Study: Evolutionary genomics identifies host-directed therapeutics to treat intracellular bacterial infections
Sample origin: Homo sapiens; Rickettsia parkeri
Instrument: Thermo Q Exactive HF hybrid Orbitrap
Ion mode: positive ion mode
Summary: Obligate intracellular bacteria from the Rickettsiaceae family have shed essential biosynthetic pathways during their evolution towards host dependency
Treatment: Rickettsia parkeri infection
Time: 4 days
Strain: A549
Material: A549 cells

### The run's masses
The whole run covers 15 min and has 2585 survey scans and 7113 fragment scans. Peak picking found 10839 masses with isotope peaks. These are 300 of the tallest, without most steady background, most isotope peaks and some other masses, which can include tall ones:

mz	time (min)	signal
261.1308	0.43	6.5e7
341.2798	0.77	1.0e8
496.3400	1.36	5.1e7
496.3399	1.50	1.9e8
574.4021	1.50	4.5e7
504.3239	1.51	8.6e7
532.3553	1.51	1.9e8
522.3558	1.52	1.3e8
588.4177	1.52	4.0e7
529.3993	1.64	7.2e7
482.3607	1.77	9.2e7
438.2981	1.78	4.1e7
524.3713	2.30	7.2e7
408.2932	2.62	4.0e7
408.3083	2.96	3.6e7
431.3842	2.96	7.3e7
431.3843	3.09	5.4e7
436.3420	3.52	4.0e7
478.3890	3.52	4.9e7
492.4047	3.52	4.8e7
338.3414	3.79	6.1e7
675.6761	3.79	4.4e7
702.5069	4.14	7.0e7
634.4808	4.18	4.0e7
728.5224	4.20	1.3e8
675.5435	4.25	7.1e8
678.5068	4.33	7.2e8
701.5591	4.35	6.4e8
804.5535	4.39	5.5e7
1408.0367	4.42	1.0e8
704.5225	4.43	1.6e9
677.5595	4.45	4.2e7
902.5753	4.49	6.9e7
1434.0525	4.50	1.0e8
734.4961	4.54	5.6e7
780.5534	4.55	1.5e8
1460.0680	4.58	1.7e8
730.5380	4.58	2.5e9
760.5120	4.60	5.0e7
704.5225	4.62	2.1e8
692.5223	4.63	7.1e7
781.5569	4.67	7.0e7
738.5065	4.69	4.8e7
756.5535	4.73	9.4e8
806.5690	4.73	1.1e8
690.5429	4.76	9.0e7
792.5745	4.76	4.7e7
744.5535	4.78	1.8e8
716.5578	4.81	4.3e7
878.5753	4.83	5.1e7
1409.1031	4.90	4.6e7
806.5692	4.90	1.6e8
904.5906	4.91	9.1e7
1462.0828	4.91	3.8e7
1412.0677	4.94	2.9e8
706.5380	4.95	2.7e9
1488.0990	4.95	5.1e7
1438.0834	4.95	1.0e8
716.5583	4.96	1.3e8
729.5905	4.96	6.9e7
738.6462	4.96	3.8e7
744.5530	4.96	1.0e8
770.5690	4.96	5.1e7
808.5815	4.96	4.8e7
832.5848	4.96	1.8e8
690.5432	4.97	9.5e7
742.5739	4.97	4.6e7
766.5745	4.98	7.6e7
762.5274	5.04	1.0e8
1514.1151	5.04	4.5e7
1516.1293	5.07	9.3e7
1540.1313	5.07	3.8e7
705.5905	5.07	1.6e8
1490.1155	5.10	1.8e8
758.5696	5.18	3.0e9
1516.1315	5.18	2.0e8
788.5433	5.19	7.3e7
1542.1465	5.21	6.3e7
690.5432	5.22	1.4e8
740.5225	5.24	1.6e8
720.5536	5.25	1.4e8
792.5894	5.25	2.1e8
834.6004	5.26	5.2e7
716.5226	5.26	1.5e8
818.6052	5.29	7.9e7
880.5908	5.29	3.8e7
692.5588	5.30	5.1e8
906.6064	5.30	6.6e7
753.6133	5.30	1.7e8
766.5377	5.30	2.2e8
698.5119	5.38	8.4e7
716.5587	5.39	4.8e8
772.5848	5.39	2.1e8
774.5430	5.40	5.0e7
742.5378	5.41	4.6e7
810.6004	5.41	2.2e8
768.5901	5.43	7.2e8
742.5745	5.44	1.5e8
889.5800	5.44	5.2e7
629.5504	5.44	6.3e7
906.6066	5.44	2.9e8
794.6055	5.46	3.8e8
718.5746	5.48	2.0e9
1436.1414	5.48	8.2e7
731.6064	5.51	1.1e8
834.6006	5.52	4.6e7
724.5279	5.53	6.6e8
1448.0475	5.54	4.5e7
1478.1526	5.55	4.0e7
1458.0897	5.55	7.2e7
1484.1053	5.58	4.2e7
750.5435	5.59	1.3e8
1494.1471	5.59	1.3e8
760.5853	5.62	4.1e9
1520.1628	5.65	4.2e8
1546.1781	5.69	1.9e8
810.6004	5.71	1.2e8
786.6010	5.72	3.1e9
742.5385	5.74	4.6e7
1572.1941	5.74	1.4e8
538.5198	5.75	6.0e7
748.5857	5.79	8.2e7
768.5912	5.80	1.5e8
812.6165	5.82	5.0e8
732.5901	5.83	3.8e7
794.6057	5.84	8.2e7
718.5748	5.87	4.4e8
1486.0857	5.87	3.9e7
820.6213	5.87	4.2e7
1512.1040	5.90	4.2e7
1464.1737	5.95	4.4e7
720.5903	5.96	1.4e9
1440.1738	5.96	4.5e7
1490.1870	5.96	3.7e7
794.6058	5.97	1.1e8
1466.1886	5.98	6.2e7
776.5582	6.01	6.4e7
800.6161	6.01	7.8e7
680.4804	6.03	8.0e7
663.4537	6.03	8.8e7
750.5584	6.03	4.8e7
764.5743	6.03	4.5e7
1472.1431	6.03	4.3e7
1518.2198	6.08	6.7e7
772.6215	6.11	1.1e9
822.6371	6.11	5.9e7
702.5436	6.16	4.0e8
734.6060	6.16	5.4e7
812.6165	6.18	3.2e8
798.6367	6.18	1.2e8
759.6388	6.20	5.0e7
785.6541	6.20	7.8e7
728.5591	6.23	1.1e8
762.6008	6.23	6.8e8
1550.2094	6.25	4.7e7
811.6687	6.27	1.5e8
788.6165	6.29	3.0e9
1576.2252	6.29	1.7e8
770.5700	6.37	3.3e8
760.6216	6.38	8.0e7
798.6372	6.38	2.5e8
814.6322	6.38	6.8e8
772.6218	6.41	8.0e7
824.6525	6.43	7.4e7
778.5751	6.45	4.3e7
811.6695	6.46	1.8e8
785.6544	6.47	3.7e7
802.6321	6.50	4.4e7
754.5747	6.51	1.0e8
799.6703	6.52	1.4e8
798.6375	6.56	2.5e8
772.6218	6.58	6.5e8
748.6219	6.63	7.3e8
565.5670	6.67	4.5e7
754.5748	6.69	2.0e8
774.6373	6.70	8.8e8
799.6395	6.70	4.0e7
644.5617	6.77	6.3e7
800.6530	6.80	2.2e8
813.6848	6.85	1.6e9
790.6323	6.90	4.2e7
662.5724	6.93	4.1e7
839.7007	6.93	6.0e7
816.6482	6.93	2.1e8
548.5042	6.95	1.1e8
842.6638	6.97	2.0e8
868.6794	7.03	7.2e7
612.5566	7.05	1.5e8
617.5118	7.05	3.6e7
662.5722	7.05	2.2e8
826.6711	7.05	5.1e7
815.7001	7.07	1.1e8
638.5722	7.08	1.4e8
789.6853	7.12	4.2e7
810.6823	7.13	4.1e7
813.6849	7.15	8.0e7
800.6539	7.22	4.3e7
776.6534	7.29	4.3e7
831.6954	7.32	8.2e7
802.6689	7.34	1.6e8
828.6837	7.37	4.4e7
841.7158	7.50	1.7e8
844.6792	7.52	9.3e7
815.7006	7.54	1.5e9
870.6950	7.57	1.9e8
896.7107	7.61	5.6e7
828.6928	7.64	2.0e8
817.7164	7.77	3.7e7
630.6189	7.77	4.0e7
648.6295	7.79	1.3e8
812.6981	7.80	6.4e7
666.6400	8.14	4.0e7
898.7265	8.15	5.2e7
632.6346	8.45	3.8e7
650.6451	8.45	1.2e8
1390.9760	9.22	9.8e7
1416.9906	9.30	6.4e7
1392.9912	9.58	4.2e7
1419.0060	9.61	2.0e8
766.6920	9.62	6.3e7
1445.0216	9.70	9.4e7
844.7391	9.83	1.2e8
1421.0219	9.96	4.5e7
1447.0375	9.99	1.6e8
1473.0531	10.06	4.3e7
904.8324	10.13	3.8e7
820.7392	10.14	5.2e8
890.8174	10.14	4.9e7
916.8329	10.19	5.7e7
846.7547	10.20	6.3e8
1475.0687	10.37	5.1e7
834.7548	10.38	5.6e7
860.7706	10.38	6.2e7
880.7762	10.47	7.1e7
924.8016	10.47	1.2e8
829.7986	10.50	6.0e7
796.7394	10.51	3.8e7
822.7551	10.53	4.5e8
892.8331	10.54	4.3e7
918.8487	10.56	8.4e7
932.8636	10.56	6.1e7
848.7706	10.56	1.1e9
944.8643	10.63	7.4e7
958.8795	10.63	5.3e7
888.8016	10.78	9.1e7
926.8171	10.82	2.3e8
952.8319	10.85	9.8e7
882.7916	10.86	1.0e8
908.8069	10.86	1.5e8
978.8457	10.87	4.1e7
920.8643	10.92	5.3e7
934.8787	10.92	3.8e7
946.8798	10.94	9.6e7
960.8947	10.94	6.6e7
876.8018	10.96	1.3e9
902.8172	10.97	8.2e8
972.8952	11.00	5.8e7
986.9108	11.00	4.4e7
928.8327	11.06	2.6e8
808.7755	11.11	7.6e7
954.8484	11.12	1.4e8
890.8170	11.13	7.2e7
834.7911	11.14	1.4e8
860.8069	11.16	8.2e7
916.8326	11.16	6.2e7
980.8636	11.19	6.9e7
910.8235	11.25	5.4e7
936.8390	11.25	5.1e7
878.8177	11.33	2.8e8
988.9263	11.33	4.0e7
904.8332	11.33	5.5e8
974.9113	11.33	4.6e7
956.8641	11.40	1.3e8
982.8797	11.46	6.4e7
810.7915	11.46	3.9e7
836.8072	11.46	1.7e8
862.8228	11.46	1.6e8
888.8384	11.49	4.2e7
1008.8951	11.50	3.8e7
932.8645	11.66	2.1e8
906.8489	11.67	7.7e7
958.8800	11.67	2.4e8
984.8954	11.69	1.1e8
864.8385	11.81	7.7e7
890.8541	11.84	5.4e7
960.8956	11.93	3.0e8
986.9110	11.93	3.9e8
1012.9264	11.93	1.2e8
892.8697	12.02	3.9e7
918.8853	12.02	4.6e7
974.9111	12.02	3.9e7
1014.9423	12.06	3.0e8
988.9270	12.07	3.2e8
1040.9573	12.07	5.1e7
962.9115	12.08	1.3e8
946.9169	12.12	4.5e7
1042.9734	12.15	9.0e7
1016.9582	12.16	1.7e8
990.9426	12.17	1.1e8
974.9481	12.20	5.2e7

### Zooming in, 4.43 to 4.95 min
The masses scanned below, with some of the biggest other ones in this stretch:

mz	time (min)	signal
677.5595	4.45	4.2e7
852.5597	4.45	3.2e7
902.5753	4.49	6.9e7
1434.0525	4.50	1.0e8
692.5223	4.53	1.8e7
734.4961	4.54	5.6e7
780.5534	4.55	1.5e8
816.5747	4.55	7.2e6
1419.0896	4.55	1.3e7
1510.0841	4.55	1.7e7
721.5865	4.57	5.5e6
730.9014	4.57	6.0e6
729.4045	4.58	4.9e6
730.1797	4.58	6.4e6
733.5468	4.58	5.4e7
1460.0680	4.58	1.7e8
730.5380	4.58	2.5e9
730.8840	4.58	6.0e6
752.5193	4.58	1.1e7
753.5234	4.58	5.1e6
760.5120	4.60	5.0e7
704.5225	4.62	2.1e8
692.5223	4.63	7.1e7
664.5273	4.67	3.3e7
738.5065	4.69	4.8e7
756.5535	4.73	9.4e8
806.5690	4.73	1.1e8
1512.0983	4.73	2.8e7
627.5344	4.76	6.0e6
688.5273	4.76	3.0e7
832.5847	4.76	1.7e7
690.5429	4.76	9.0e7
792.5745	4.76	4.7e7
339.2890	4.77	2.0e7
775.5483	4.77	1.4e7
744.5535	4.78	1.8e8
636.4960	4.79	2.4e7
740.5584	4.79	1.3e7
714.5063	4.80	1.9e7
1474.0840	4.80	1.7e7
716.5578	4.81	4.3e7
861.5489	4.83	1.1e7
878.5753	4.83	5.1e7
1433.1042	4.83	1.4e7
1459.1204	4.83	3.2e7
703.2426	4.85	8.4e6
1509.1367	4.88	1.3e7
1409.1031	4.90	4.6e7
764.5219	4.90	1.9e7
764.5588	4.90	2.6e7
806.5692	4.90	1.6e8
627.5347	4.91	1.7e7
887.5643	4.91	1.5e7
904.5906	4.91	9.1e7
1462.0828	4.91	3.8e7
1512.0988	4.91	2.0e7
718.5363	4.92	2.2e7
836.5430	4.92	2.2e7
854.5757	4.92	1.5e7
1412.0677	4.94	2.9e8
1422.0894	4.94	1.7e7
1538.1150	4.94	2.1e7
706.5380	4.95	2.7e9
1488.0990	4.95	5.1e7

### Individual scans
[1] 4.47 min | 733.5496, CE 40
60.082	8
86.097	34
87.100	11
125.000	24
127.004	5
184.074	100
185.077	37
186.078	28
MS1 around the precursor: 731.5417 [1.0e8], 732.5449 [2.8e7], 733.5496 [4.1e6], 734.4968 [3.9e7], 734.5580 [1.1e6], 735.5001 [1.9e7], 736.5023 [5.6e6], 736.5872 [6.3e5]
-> Tentatively the lipid PC 29:0 (C37H74NO8P, [M+CH3CN+H]+). Another ion of the same compound would help confirm this. (p = 0.58).
Peaks:
60.082 C3H10N+
86.097 C5H12N+
125.000 C2H6O4P+
184.074 C5H15NO4P+
186.078 C8H12NO4+

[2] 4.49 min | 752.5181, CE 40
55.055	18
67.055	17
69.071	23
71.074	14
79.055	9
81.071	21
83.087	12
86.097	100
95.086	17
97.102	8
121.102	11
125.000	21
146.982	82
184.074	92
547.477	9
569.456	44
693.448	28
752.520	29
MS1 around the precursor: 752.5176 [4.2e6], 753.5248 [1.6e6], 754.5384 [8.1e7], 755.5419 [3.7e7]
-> Tentative composition C40H76NNaO8P+. (p = 0.82). Class: Glycerophospholipids.
Peaks:
55.055 C4H7+
67.055 C5H7+
69.071 C5H9+
79.055 C6H7+
81.071 C6H9+
83.087 C6H11+
86.097 C5H12N+
95.086 C7H11+
97.102 C7H13+
121.102 C9H13+
146.982 C2H5NaO4P+
547.477 C35H63O4+
752.520 precursor

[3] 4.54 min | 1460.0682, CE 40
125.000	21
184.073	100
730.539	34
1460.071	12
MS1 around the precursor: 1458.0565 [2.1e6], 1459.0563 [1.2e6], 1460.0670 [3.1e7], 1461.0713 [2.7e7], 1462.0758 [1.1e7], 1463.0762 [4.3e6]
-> Elutes with scan 2, and the two masses fit one molecule, C40H76NO8P, as [M+Na]+ there and [2M+H]+ here. Likely the lipid PC 32:2 (C40H76NO8P, [2M+H]+). Another ion of the same compound would help confirm this. (p = 0.73).
Peaks:
125.000 C2H6O4P+
1460.071 precursor

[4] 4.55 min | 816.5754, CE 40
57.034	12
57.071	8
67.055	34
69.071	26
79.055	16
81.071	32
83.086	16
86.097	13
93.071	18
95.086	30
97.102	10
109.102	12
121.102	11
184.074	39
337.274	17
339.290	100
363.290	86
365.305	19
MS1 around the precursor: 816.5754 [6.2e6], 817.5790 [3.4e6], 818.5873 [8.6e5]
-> Tentative composition C44H83NO10P+. (p = 0.88).
Peaks:
57.034 C3H5O+
57.071 C4H9+
67.055 C5H7+
69.071 C5H9+
79.055 C6H7+
81.071 C6H9+
83.086 C6H11+
86.097 C5H12N+
93.071 C7H9+
95.086 C7H11+
97.102 C7H13+
109.102 C8H13+
121.102 C9H13+
184.074 C5H15NO4P+

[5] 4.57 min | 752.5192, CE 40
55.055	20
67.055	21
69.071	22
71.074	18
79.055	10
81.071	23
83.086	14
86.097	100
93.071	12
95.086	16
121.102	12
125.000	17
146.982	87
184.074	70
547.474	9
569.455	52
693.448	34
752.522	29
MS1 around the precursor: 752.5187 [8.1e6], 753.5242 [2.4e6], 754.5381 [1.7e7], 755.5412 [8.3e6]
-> Comes out with scan 3, and together they fit one molecule, C40H76NO8P, as [2M+H]+ there and [M+Na]+ here. The ion is then C40H76NNaO8P+.
Peaks:
55.055 C4H7+
67.055 C5H7+
69.071 C5H9+
79.055 C6H7+
81.071 C6H9+
83.086 C6H11+
86.097 C5H12N+
93.071 C7H9+
95.086 C7H11+
121.102 C9H13+
146.982 C2H5NaO4P+
752.522 precursor

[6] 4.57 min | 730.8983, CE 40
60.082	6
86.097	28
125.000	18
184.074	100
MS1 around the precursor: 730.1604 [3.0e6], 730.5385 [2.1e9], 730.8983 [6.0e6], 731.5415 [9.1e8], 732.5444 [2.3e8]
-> Small ions: 86.097 C5H12N+, 60.082 C3H10N+. No formula scored well. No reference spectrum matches. The spectrum may be mixed.

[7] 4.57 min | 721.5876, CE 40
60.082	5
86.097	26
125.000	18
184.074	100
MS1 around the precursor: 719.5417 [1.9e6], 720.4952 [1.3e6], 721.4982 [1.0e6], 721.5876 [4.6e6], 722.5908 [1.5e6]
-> Small ions: 86.097 C5H12N+, 60.082 C3H10N+. Ranked ion formulas (unconfirmed): C39H82N2O7P+ 0.11. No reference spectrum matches.

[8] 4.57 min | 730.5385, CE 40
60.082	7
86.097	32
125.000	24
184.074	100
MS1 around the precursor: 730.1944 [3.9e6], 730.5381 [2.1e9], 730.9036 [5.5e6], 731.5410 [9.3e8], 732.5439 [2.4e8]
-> Comes out with scan 3, and the two masses fit one molecule, C40H76NO8P, as [2M+H]+ there and [M+H]+ here. [M+H]+ of PC 32:2, C40H76NO8P (rule-based lipid annotation). Only the total of carbons and double bonds is known.
Peaks:
60.082 C3H10N+
86.097 C5H12N+
125.000 C2H6O4P+
184.074 C5H15NO4P+

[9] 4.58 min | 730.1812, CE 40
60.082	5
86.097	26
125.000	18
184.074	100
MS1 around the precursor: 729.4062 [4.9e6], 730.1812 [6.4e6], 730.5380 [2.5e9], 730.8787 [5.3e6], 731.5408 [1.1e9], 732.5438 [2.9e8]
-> Small ions: 86.097 C5H12N+, 60.082 C3H10N+. Ranked ion formulas (unconfirmed): C28H37NNaO20+ 0.08. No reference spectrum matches. The spectrum may be mixed.

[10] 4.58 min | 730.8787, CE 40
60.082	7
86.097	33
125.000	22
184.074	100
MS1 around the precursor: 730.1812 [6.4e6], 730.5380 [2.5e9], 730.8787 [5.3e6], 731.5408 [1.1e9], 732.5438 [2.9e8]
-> Small ions: 86.097 C5H12N+, 60.082 C3H10N+. No formula scored well. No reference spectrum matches. The spectrum may be mixed.

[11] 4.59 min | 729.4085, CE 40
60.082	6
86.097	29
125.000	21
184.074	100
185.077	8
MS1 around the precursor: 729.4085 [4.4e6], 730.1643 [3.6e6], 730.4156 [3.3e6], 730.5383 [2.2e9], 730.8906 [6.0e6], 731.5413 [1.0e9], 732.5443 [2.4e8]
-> Small ions: 86.097 C5H12N+, 60.082 C3H10N+. No formula scored well. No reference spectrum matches.

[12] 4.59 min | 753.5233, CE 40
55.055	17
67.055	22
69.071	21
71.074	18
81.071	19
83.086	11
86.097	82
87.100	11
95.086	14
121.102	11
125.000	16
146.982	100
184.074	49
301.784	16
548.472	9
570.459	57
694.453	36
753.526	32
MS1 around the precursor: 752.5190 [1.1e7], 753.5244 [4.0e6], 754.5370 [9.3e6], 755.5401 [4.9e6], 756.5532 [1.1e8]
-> Likely the lipid PC 32:2 (C40H76NO8P, [M+Na]+). The selected precursor is its M+1 isotope peak. (p = 0.77)

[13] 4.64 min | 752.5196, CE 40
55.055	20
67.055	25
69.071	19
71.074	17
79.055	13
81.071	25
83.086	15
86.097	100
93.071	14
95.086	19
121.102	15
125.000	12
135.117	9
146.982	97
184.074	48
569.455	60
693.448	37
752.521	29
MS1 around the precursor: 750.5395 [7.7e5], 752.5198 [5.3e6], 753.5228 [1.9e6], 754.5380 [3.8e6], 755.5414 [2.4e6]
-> Comes out with scan 3, and together they fit one molecule, C40H76NO8P, as [2M+H]+ there and [M+Na]+ here. Tentatively the lipid PC 32:2 (C40H76NO8P, [M+Na]+). (p = 0.67).
Peaks:
55.055 C4H7+
67.055 C5H7+
69.071 C5H9+
79.055 C6H7+
81.071 C6H9+
83.086 C6H11+
86.097 C5H12N+
93.071 C7H9+
95.086 C7H11+
121.102 C9H13+
135.117 C10H15+
146.982 C2H5NaO4P+
752.521 precursor

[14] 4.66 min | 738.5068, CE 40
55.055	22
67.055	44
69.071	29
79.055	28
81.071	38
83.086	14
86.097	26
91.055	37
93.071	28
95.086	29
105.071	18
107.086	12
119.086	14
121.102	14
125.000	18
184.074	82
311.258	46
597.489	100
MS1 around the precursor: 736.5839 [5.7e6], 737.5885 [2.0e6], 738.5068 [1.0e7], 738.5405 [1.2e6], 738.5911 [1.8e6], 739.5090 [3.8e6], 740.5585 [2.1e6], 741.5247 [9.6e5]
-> Ion formula C41H73NO8P+; adduct and structure open. (p = 1.00). Class: Glycerophospholipids.
Peaks:
55.055 C4H7+
67.055 C5H7+
69.071 C5H9+
79.055 C6H7+
81.071 C6H9+
83.086 C6H11+
86.097 C5H12N+
91.055 C7H7+
93.071 C7H9+
95.086 C7H11+
105.071 C8H9+
107.086 C8H11+
119.086 C9H11+
121.102 C9H13+
125.000 C2H6O4P+
184.074 C5H15NO4P+

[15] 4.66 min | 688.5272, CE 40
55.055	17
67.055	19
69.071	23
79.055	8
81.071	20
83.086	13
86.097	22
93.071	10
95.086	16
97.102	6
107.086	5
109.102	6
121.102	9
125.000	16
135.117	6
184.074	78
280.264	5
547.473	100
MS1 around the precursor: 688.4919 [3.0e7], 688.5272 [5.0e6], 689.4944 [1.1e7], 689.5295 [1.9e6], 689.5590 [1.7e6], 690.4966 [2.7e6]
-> Tentative composition C38H75NO7P+. (p = 0.80) The spectrum may be mixed.
Peaks:
55.055 C4H7+
67.055 C5H7+
69.071 C5H9+
79.055 C6H7+
81.071 C6H9+
83.086 C6H11+
86.097 C5H12N+
93.071 C7H9+
95.086 C7H11+
97.102 C7H13+
107.086 C8H11+
109.102 C8H13+
121.102 C9H13+
125.000 C2H6O4P+
135.117 C10H15+
184.074 C5H15NO4P+
280.264 C18H34NO+

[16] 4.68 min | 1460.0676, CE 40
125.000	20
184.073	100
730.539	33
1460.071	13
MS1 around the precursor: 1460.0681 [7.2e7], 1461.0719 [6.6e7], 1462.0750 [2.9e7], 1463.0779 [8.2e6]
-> Appears at about the same time as scan 2, and the two masses fit one molecule, C40H76NO8P, as [M+Na]+ there and [2M+H]+ here. Likely the lipid PC 32:2 (C40H76NO8P, [2M+H]+). Another ion of the same compound would help confirm this. (p = 0.76).
Peaks:
125.000 C2H6O4P+
1460.071 precursor

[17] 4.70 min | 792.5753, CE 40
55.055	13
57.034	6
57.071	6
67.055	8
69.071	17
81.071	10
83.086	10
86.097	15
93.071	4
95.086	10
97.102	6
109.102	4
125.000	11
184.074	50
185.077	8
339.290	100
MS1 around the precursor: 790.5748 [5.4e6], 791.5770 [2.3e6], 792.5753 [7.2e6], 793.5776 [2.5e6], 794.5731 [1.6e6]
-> Ion formula C42H83NO10P+; adduct and structure open. (p = 0.97). Class: Glycerophospholipids.
Peaks:
55.055 C4H7+
57.034 C3H5O+
57.071 C4H9+
67.055 C5H7+
69.071 C5H9+
81.071 C6H9+
83.086 C6H11+
93.071 C7H9+
95.086 C7H11+
97.102 C7H13+
109.102 C8H13+
125.000 C2H6O4P+
184.074 C5H15NO4P+

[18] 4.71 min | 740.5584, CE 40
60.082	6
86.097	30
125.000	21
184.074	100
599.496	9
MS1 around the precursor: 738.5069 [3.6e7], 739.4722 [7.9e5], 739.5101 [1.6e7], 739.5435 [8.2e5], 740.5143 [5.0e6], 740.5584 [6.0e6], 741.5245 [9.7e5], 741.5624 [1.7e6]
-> Likely the lipid PC O-34:4 (C42H78NO7P, [M+H]+). (p = 0.87).
Peaks:
60.082 C3H10N+
86.097 C5H12N+
125.000 C2H6O4P+
184.074 C5H15NO4P+

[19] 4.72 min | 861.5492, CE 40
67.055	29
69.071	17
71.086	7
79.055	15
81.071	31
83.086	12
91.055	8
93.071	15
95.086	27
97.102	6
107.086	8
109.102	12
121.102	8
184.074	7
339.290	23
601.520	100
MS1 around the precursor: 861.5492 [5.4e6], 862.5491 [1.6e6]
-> Ion formula C45H82O13P+; adduct and structure open. (p = 0.98). Class: Glycerophospholipids.
Peaks:
67.055 C5H7+
69.071 C5H9+
71.086 C5H11+
79.055 C6H7+
81.071 C6H9+
83.086 C6H11+
91.055 C7H7+
93.071 C7H9+
95.086 C7H11+
97.102 C7H13+
107.086 C8H11+
109.102 C8H13+
121.102 C9H13+

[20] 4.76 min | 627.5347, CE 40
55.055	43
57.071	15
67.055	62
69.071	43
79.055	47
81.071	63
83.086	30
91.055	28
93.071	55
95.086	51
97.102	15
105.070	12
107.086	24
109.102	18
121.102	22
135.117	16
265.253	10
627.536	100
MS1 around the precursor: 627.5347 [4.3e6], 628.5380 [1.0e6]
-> Tentative composition C41H71O4+. (p = 0.87). Class: Glycerolipids.
Peaks:
55.055 C4H7+
57.071 C4H9+
67.055 C5H7+
69.071 C5H9+
79.055 C6H7+
81.071 C6H9+
83.086 C6H11+
91.055 C7H7+
93.071 C7H9+
95.086 C7H11+
97.102 C7H13+
105.070 C8H9+
107.086 C8H11+
109.102 C8H13+
121.102 C9H13+
135.117 C10H15+
627.536 precursor

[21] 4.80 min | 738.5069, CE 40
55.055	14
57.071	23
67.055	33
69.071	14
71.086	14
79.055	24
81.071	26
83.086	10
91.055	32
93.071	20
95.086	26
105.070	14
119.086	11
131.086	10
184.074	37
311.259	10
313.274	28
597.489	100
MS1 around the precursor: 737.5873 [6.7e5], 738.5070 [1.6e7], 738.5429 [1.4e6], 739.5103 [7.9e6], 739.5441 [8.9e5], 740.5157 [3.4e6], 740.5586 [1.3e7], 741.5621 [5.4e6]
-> Ion formula C41H73NO8P+; adduct and structure open. (p = 0.99). Class: Glycerophospholipids.
Peaks:
55.055 C4H7+
57.071 C4H9+
67.055 C5H7+
69.071 C5H9+
71.086 C5H11+
79.055 C6H7+
81.071 C6H9+
83.086 C6H11+
91.055 C7H7+
93.071 C7H9+
95.086 C7H11+
105.070 C8H9+
119.086 C9H11+
131.086 C10H11+
184.074 C5H15NO4P+

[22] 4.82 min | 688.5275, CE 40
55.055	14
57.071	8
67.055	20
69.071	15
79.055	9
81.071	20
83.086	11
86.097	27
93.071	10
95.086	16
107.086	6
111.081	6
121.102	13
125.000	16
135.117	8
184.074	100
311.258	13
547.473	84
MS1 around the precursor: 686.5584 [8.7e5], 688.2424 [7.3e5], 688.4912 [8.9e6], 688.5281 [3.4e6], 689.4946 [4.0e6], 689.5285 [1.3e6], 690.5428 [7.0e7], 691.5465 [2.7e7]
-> Likely the lipid PC O-30:2 (C38H74NO7P, [M+H]+). (p = 0.79) The spectrum may be mixed.
Peaks:
55.055 C4H7+
57.071 C4H9+
67.055 C5H7+
69.071 C5H9+
79.055 C6H7+
81.071 C6H9+
83.086 C6H11+
86.097 C5H12N+
93.071 C7H9+
95.086 C7H11+
107.086 C8H11+
111.081 C7H11O+
121.102 C9H13+
125.000 C2H6O4P+
135.117 C10H15+
184.074 C5H15NO4P+

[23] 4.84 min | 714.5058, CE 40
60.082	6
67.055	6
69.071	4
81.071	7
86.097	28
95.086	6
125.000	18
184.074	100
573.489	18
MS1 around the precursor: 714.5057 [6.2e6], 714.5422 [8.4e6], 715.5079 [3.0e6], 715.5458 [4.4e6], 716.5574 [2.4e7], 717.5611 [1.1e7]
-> Tentative composition C39H73NO8P+. (p = 0.82) The spectrum may be mixed.
Peaks:
60.082 C3H10N+
67.055 C5H7+
69.071 C5H9+
81.071 C6H9+
86.097 C5H12N+
95.086 C7H11+
125.000 C2H6O4P+
184.074 C5H15NO4P+

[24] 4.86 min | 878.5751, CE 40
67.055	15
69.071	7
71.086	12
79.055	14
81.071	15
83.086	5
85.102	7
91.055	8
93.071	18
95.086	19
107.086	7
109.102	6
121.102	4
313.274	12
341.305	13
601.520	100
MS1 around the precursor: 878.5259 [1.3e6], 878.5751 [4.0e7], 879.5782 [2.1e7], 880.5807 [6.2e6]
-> Level 3: PI 36:3 | C45H81O13P | [M+NH4]+. Only the total of carbons and double bonds is known.
Peaks:
67.055 C5H7+
69.071 C5H9+
71.086 C5H11+
79.055 C6H7+
81.071 C6H9+
83.086 C6H11+
85.102 C6H13+
91.055 C7H7+
93.071 C7H9+
95.086 C7H11+
107.086 C8H11+
109.102 C8H13+
121.102 C9H13+

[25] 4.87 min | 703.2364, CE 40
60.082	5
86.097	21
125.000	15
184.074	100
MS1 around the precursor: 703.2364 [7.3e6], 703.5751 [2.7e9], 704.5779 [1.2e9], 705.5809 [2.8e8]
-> Small ions: 86.097 C5H12N+, 60.082 C3H10N+. No formula scored well. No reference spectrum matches. The spectrum may be mixed.

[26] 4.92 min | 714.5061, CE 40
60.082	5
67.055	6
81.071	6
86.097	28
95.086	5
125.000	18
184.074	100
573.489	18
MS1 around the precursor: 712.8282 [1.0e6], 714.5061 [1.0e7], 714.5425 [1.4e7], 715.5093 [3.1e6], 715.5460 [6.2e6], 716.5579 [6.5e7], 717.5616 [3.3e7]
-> Tentative composition C39H73NO8P+. (p = 0.82) The spectrum may be mixed.
Peaks:
60.082 C3H10N+
67.055 C5H7+
81.071 C6H9+
86.097 C5H12N+
95.086 C7H11+
125.000 C2H6O4P+
184.074 C5H15NO4P+

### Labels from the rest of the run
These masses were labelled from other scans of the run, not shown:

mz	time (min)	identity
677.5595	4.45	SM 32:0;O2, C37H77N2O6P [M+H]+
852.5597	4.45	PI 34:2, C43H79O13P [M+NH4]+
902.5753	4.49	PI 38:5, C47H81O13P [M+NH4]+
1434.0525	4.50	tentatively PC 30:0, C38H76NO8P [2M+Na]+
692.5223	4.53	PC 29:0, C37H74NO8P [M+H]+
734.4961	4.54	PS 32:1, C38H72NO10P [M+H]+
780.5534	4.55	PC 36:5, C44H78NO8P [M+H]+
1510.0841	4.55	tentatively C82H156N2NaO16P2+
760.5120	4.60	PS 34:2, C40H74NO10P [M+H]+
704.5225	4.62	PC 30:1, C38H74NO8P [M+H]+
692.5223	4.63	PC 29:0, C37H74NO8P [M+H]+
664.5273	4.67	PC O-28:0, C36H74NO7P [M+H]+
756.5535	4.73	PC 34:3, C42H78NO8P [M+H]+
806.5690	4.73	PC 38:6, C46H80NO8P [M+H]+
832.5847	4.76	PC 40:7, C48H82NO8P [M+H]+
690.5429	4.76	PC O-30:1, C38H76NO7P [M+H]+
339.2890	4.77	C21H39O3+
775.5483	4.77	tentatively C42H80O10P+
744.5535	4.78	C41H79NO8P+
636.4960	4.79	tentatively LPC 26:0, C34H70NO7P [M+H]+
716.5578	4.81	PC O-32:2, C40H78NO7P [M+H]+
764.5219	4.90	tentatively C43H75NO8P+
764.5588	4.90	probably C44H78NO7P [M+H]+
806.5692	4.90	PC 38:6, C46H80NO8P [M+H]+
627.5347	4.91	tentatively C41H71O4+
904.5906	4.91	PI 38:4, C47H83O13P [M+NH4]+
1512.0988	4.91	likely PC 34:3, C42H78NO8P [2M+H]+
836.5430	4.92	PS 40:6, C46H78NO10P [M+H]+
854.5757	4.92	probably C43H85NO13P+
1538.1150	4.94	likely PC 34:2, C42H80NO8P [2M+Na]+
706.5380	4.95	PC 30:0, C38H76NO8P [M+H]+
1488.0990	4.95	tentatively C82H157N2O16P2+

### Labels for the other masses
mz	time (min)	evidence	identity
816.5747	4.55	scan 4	tentatively C44H83NO10P+
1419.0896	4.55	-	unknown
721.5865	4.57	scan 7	unknown
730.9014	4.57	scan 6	unknown
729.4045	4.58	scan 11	unknown
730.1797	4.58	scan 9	unknown
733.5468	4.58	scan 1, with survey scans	probably an isotope peak of 730.5380, and not the ion that its scan alone suggests
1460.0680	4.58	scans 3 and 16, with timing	probably [2M+H]+ of the molecule that gives 730.5380 (PC 32:2)
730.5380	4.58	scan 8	PC 32:2, C40H76NO8P [M+H]+
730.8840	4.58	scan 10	unknown
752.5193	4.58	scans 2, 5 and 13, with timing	probably [M+Na]+ of the molecule that gives 730.5380 (PC 32:2)
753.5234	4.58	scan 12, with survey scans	probably an isotope peak of 752.5193
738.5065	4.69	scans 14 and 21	C41H73NO8P+
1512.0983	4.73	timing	probably [2M+H]+ of the molecule that gives 756.5535 (PC 34:3)
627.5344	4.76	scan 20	tentatively C41H71O4+
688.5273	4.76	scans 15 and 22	likely PC O-30:2, C38H74NO7P [M+H]+ (the spectrum may be mixed)
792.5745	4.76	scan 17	C42H83NO10P+
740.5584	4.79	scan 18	likely PC O-34:4, C42H78NO7P [M+H]+
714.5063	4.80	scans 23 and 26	tentatively C39H73NO8P+ (the spectrum may be mixed)
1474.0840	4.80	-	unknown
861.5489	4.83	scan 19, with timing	probably [M+H]+ of the molecule that gives 878.5753 (PI 36:3)
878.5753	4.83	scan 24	PI 36:3, C45H81O13P [M+NH4]+
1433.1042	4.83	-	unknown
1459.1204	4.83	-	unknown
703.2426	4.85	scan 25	unknown
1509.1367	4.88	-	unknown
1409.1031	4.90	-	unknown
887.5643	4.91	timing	probably [M+H]+ of the molecule that gives 904.5906 (PI 38:4)
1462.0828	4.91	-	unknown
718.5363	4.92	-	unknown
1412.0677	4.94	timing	probably [2M+H]+ of the molecule that gives 706.5380 (PC 30:0)
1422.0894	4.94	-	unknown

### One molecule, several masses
- At 4.58 min, 3 masses probably come from one molecule, PC 32:2 (C40H76NO8P): 730.5380 [M+H]+, 752.5193 [M+Na]+ and 1460.0680 [2M+H]+.
- At 4.73 min, 2 masses probably come from one molecule, PC 34:3 (C42H78NO8P): 756.5535 [M+H]+ and 1512.0983 [2M+H]+.
- At 4.83 min, 2 masses probably come from one molecule, PI 36:3 (C45H81O13P): 878.5753 [M+NH4]+ and 861.5489 [M+H]+.
- At 4.91 min, 2 masses probably come from one molecule, PI 38:4 (C47H83O13P): 904.5906 [M+NH4]+ and 887.5643 [M+H]+.
- At 4.95 min, 2 masses probably come from one molecule, PC 30:0 (C38H76NO8P): 706.5380 [M+H]+ and 1412.0677 [2M+H]+.